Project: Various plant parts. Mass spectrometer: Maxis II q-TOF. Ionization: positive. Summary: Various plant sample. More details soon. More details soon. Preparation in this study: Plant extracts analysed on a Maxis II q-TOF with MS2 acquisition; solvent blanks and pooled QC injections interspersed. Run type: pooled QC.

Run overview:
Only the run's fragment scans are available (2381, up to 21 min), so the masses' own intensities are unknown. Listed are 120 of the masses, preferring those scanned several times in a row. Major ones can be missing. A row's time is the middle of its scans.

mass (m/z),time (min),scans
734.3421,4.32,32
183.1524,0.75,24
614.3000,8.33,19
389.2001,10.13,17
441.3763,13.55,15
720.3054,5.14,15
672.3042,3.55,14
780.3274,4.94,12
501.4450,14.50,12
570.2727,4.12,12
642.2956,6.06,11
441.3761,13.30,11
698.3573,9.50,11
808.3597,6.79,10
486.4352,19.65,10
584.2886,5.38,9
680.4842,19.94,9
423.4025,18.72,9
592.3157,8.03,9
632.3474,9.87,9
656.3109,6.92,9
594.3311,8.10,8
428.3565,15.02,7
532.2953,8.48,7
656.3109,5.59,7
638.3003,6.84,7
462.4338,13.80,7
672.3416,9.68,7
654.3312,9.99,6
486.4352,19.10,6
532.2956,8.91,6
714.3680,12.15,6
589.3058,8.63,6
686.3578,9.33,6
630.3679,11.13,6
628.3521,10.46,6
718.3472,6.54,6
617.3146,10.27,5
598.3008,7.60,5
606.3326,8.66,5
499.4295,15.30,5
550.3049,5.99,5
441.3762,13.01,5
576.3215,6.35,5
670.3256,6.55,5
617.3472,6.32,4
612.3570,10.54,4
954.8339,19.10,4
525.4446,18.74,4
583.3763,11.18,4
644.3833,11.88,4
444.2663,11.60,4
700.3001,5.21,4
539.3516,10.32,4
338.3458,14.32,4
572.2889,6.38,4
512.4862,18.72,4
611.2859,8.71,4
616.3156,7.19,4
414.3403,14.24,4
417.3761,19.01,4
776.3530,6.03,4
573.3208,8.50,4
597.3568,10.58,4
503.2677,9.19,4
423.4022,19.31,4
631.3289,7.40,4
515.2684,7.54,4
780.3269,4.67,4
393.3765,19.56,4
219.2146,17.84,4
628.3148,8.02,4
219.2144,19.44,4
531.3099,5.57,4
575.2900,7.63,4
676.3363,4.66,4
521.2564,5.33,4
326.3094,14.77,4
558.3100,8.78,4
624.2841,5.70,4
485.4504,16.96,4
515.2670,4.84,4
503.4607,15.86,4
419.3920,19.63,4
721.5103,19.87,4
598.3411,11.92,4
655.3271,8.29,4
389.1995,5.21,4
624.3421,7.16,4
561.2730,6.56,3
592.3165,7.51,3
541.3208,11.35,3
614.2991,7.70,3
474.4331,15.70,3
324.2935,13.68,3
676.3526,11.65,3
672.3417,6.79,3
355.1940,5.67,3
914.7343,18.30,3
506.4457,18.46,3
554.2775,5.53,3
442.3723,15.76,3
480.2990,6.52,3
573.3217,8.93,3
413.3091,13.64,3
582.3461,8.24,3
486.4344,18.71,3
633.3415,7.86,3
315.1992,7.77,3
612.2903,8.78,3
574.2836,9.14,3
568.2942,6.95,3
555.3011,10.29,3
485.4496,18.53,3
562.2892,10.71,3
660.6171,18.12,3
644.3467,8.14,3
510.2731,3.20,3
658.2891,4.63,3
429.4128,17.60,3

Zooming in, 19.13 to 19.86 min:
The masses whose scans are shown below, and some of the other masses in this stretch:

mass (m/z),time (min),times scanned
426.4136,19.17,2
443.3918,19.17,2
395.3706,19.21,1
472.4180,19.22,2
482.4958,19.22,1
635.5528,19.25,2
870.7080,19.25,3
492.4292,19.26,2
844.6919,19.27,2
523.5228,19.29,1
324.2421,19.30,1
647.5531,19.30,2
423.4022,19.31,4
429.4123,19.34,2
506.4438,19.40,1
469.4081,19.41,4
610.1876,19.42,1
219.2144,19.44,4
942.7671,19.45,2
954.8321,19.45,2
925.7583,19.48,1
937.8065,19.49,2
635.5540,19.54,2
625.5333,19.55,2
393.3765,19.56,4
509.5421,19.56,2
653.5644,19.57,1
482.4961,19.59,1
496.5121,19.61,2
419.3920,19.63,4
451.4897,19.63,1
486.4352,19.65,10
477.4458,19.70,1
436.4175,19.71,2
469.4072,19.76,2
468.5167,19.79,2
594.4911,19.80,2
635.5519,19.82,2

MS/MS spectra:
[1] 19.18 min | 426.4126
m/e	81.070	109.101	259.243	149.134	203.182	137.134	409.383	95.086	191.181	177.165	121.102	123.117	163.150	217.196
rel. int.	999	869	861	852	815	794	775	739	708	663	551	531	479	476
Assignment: Composition C30H52N+; not identified further.
Annotated peaks: 409.383 C30H49+ (NH3 lost) | 259.243 C19H31+ | 217.196 C16H25+ | 191.181 C14H23+ | 177.165 C13H21+ | 149.134 C11H17+ | 137.134 C10H17+ | 123.117 C9H15+ | 121.102 C9H13+ | 109.101 C8H13+ | 95.086 C7H11+ | 81.070 C6H9+

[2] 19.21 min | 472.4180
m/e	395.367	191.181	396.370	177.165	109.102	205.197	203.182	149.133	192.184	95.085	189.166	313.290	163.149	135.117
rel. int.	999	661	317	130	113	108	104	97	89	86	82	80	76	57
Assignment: Ion C31H54NO2+, likely [M+NH4]+ of C31H50O2; structure open. A better scan would help confirm this.
Annotated peaks: 395.367 C29H47+ (C2H7NO2 lost) | 313.290 C23H37+ | 205.197 C15H25+ | 191.181 C14H23+ | 177.165 C13H21+ | 163.149 C12H19+ | 149.133 C11H17+ | 135.117 C10H15+ | 109.102 C8H13+ | 95.085 C7H11+

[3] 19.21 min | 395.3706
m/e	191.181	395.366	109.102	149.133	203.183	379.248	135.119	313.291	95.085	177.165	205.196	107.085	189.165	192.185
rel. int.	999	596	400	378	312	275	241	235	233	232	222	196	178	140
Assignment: Tentative composition C29H47+.
Annotated peaks: 395.366 C29H47+ (precursor) | 313.291 C23H37+ (C6H10 lost) | 205.196 C15H25+ | 191.181 C14H23+ | 189.165 C14H21+ | 177.165 C13H21+ | 149.133 C11H17+ | 109.102 C8H13+ | 107.085 C8H11+ | 95.085 C7H11+

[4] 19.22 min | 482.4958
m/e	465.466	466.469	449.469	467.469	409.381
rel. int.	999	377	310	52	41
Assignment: Ion C31H64NO2+, likely [M+NH4]+ of C31H60O2; structure open.
Annotated peaks: 465.466 C31H61O2+ (NH3 lost)
Ranked candidates for C31H60O2 [M+NH4]+: 12,14-Hentriacontanedione, CCCCCCCCCCCCCCCCCC(=O)CC(=O)CCCCCCCCCCC, p=8% | hentriacontane-2,20-dione, CCCCCCCCCCCC(=O)CCCCCCCCCCCCCCCCCC(C)=O, p=5% | hentriacontane-2,18-dione, CCCCCCCCCCCCCC(=O)CCCCCCCCCCCCCCCC(C)=O, p=3% | something else, p=84%

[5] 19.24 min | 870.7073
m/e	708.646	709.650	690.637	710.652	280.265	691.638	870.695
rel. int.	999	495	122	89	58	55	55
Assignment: Ion C50H96NO10+, likely [M+H]+ of C50H95NO10; structure open.
Annotated peaks: 870.695 C50H96NO10+ (precursor) | 708.646 C44H86NO5+ | 690.637 C44H84NO4+ | 280.265 C18H34NO+

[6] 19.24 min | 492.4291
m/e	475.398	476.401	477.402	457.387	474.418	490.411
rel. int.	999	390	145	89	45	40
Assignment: Ranked ion formulas (unconfirmed): C27H58NO6+ 0.46. Neutral losses: NH3 to 475.398.

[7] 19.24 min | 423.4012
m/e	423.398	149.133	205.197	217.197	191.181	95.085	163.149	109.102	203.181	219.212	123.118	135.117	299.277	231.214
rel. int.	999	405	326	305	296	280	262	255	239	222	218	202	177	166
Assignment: Tentative composition C31H51+.
Annotated peaks: 423.398 C31H51+ (precursor) | 219.212 C16H27+ | 217.197 C16H25+ | 205.197 C15H25+ | 203.181 C15H23+ | 163.149 C12H19+ | 149.133 C11H17+ | 135.117 C10H15+ | 123.118 C9H15+ | 109.102 C8H13+ | 95.085 C7H11+

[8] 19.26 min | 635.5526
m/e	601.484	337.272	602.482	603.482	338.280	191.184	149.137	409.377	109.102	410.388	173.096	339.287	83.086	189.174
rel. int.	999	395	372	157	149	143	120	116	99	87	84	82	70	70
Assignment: By mass alone: 109.102 C8H13+, 83.086 C6H11+.

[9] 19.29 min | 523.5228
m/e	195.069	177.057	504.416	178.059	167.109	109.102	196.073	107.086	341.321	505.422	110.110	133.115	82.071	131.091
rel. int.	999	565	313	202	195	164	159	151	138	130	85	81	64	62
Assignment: Tentative composition C33H67N2O2+. This ion alone may not settle the call.

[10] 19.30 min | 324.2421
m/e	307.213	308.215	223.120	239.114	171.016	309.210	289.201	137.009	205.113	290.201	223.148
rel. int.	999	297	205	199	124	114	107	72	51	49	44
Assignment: Ranked ion formulas (unconfirmed): C21H30N3+ 0.87. The first would be C21H29N3 as [M+H]+. Under C21H30N3+: fragment formulas: 307.213 C21H27N2+, 223.148 C17H19+, 223.120 C15H15N2+. Neutral losses: NH3 to 307.213.

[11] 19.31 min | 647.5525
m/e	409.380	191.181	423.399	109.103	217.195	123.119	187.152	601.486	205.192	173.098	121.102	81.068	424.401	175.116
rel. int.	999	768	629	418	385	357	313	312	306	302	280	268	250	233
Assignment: By mass alone: 121.102 C9H13+, 109.103 C8H13+.

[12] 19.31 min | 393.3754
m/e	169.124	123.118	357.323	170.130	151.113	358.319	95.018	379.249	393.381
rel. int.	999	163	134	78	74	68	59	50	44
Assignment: Ion C26H49O2+, likely [M+H]+ of C26H48O2; structure open. Likely class: Fatty Acyls.
Annotated peaks: 169.124 C10H17O2+ | 151.113 C10H15O+ | 123.118 C9H15+

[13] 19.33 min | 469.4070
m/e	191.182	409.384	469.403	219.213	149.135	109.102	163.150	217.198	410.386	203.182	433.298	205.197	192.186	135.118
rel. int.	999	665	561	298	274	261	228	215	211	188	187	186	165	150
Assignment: Tentative composition C32H53O2+. A better scan would help confirm this.

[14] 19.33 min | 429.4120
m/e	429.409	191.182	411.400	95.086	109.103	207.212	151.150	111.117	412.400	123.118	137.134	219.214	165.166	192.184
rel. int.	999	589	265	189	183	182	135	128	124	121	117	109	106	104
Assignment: Neutral losses: H2O to 411.400. By mass alone: 151.150 C11H19+, 123.118 C9H15+, 111.117 C8H15+, 95.086 C7H11+.

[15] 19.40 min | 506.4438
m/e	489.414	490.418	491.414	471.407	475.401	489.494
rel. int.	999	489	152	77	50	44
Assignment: Ranked ion formulas (unconfirmed): C28H60NO6+ 0.79. The first would be C28H56O6 as [M+NH4]+. Under C28H60NO6+: assigned ions: 489.414 C28H57O6+, 475.401 C27H55O6+, 471.407 C28H55O5+. Neutral losses: NH3 to 489.414.

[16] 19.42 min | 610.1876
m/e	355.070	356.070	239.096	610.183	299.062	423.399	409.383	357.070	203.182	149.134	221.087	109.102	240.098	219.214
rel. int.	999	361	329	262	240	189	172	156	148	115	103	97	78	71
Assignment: Reads as siloxane background ion. A better scan would help confirm this.

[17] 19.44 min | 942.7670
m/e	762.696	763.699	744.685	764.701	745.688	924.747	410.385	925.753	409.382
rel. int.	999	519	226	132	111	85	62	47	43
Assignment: A weak lead: HexCer 48:2;O5, C54H103NO11, [M+H]+.
Annotated peaks: 924.747 C54H102NO10+ (H2O lost) | 763.699 C52H91O3+ | 762.696 C48H92NO5+ | 744.685 C48H90NO4+ | 409.382 C30H49+

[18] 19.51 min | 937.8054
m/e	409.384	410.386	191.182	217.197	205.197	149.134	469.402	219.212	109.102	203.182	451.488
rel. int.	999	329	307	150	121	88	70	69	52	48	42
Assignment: Tentative composition C64H105O4+.
Annotated peaks: 469.402 C32H53O2+ | 451.488 C31H63O+ | 409.384 C30H49+ | 219.212 C16H27+ | 149.134 C11H17+ | 109.102 C8H13+
Ranked candidates for C32H52O2 [2M+H]+: CC(=O)OC1CCC2(C)C(CCC3(C)C2CC=C2C4C(C)C(C)CCC4(C)CCC23C)C1(C)C, p=9% | beta-amyrin acetate, CC(=O)OC1CCC2(C)C(CCC3(C)C2CC=C2C4CC(C)(C)CCC4(C)CCC23C)C1(C)C, p=6% | something else, p=85%

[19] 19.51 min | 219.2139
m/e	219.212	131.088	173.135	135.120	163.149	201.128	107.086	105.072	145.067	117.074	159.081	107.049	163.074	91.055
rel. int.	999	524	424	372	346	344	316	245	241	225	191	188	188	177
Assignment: By mass alone: 163.149 C12H19+.

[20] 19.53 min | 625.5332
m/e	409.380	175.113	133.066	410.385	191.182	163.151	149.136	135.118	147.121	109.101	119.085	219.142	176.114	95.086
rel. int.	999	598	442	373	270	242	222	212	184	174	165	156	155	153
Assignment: Tentative composition C40H69N2O3+. This ion alone may not settle the call.
Annotated peaks: 175.113 C12H15O+ | 135.118 C10H15+ | 133.066 C9H9O+ | 119.085 C9H11+ | 109.101 C8H13+ | 95.086 C7H11+

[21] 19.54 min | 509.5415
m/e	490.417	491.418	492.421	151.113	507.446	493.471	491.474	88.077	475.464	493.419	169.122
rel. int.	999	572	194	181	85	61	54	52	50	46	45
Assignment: By mass alone: 151.113 C10H15O+, 88.077 C4H10NO+.

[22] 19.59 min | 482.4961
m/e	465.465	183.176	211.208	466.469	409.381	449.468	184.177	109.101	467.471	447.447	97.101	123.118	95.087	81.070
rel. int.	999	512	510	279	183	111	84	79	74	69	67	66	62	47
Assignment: Ion C31H64NO2+, likely [M+NH4]+ of C31H60O2; structure open. Likely class: Organooxygen compounds.
Annotated peaks: 465.465 C31H61O2+ (NH3 lost) | 211.208 C14H27O+ | 123.118 C9H15+ | 109.101 C8H13+ | 97.101 C7H13+ | 95.087 C7H11+ | 81.070 C6H9+

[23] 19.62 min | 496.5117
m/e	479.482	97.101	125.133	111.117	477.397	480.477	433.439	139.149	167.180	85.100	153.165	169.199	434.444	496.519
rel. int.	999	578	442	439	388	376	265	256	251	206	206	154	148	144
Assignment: Ranked ion formulas (unconfirmed): C32H66NO2+ 0.63. Under C32H66NO2+: fragments: 480.477 C31H62NO2+, 479.482 C32H63O2+, 433.439 C30H57O+, 167.180 C12H23+, 153.165 C11H21+, 139.149 C10H19+, 125.133 C9H17+, 111.117 C8H15+, 97.101 C7H13+, 85.100 C6H13+. Neutral losses: NH3 to 479.482.

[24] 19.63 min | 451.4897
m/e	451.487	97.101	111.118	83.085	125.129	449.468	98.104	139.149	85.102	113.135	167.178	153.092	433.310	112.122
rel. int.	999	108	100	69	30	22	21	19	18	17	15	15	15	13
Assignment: Tentative composition C31H63O+. This ion alone may not settle the call.
Annotated peaks: 451.487 C31H63O+ (precursor) | 167.178 C12H23+ | 139.149 C10H19+ | 111.118 C8H15+ | 97.101 C7H13+ | 85.102 C6H13+ | 83.085 C6H11+

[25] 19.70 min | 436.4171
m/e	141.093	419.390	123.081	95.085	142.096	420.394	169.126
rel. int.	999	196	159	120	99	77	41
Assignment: Composition C28H54NO2+; not identified further. Much of the strong signal is not assigned to this ion.

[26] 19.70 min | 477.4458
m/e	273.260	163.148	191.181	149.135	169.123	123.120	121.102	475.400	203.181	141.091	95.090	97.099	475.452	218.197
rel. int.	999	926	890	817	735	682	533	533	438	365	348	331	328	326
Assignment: By mass alone: 163.148 C12H19+, 121.102 C9H13+, 97.099 C7H13+.

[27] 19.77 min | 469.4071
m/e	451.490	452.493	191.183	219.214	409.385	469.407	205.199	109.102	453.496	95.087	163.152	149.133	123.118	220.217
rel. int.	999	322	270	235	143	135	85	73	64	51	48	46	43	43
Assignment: Ion C32H53O2+, likely [M+H]+ of C32H52O2; structure open. Much of the strong signal is not assigned to this ion.

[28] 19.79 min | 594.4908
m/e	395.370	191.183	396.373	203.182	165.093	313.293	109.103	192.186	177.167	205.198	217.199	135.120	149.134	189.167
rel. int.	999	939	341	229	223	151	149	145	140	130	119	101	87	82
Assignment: By mass alone: 109.103 C8H13+.

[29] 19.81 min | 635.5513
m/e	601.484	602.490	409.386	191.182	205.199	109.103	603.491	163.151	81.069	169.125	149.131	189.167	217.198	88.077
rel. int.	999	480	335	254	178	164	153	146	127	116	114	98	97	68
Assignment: Tentative composition C40H73O5+. The selected precursor is its M+2 isotope peak.

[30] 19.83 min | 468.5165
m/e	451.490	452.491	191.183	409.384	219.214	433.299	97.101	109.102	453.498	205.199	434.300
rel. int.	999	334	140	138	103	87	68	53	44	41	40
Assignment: Ion C31H66NO+, likely [M+NH4]+ of C31H62O; structure open. A better scan would help confirm this.
Annotated peaks: 451.490 C31H63O+ (NH3 lost) | 109.102 C8H13+ | 97.101 C7H13+

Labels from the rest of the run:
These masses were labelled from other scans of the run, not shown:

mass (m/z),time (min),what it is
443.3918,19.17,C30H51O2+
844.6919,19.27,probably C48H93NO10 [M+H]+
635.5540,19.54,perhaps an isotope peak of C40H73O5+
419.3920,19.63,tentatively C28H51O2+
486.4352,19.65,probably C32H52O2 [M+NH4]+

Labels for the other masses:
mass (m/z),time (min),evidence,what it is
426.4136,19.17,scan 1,C30H52N+
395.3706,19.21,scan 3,tentatively C29H47+
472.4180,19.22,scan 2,probably C31H50O2 [M+NH4]+
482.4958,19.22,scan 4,probably C31H60O2 [M+NH4]+
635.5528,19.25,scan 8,unknown
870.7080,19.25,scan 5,probably C50H95NO10 [M+H]+
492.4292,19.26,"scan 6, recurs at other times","unknown (perhaps background, or a peak's tail)"
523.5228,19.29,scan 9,tentatively C33H67N2O2+
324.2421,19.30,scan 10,unknown
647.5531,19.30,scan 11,unknown
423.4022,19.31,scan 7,tentatively C31H51+
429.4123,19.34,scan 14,unknown
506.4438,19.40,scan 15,unknown
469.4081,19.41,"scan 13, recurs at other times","tentatively C32H53O2+ (perhaps background, or a peak's tail)"
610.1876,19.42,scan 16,probably a siloxane background ion
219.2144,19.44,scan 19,unknown
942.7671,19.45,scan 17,"tentatively HexCer 48:2;O5, C54H103NO11 [M+H]+"
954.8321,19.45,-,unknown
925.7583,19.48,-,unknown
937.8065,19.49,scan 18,tentatively C64H105O4+
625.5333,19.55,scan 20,tentatively C40H69N2O3+
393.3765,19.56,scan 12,probably C26H48O2 [M+H]+
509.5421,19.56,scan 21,unknown
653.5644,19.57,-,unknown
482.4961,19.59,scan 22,probably C31H60O2 [M+NH4]+
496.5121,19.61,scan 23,unknown
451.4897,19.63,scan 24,tentatively C31H63O+
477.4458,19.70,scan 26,unknown
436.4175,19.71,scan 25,probably C28H54NO2+ (the spectrum may be mixed)
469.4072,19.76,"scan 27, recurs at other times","probably C32H52O2 [M+H]+ (the spectrum may be mixed) (perhaps background, or a peak's tail)"
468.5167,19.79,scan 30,probably C31H62O [M+NH4]+
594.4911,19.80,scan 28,unknown
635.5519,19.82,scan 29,perhaps an isotope peak of C40H73O5+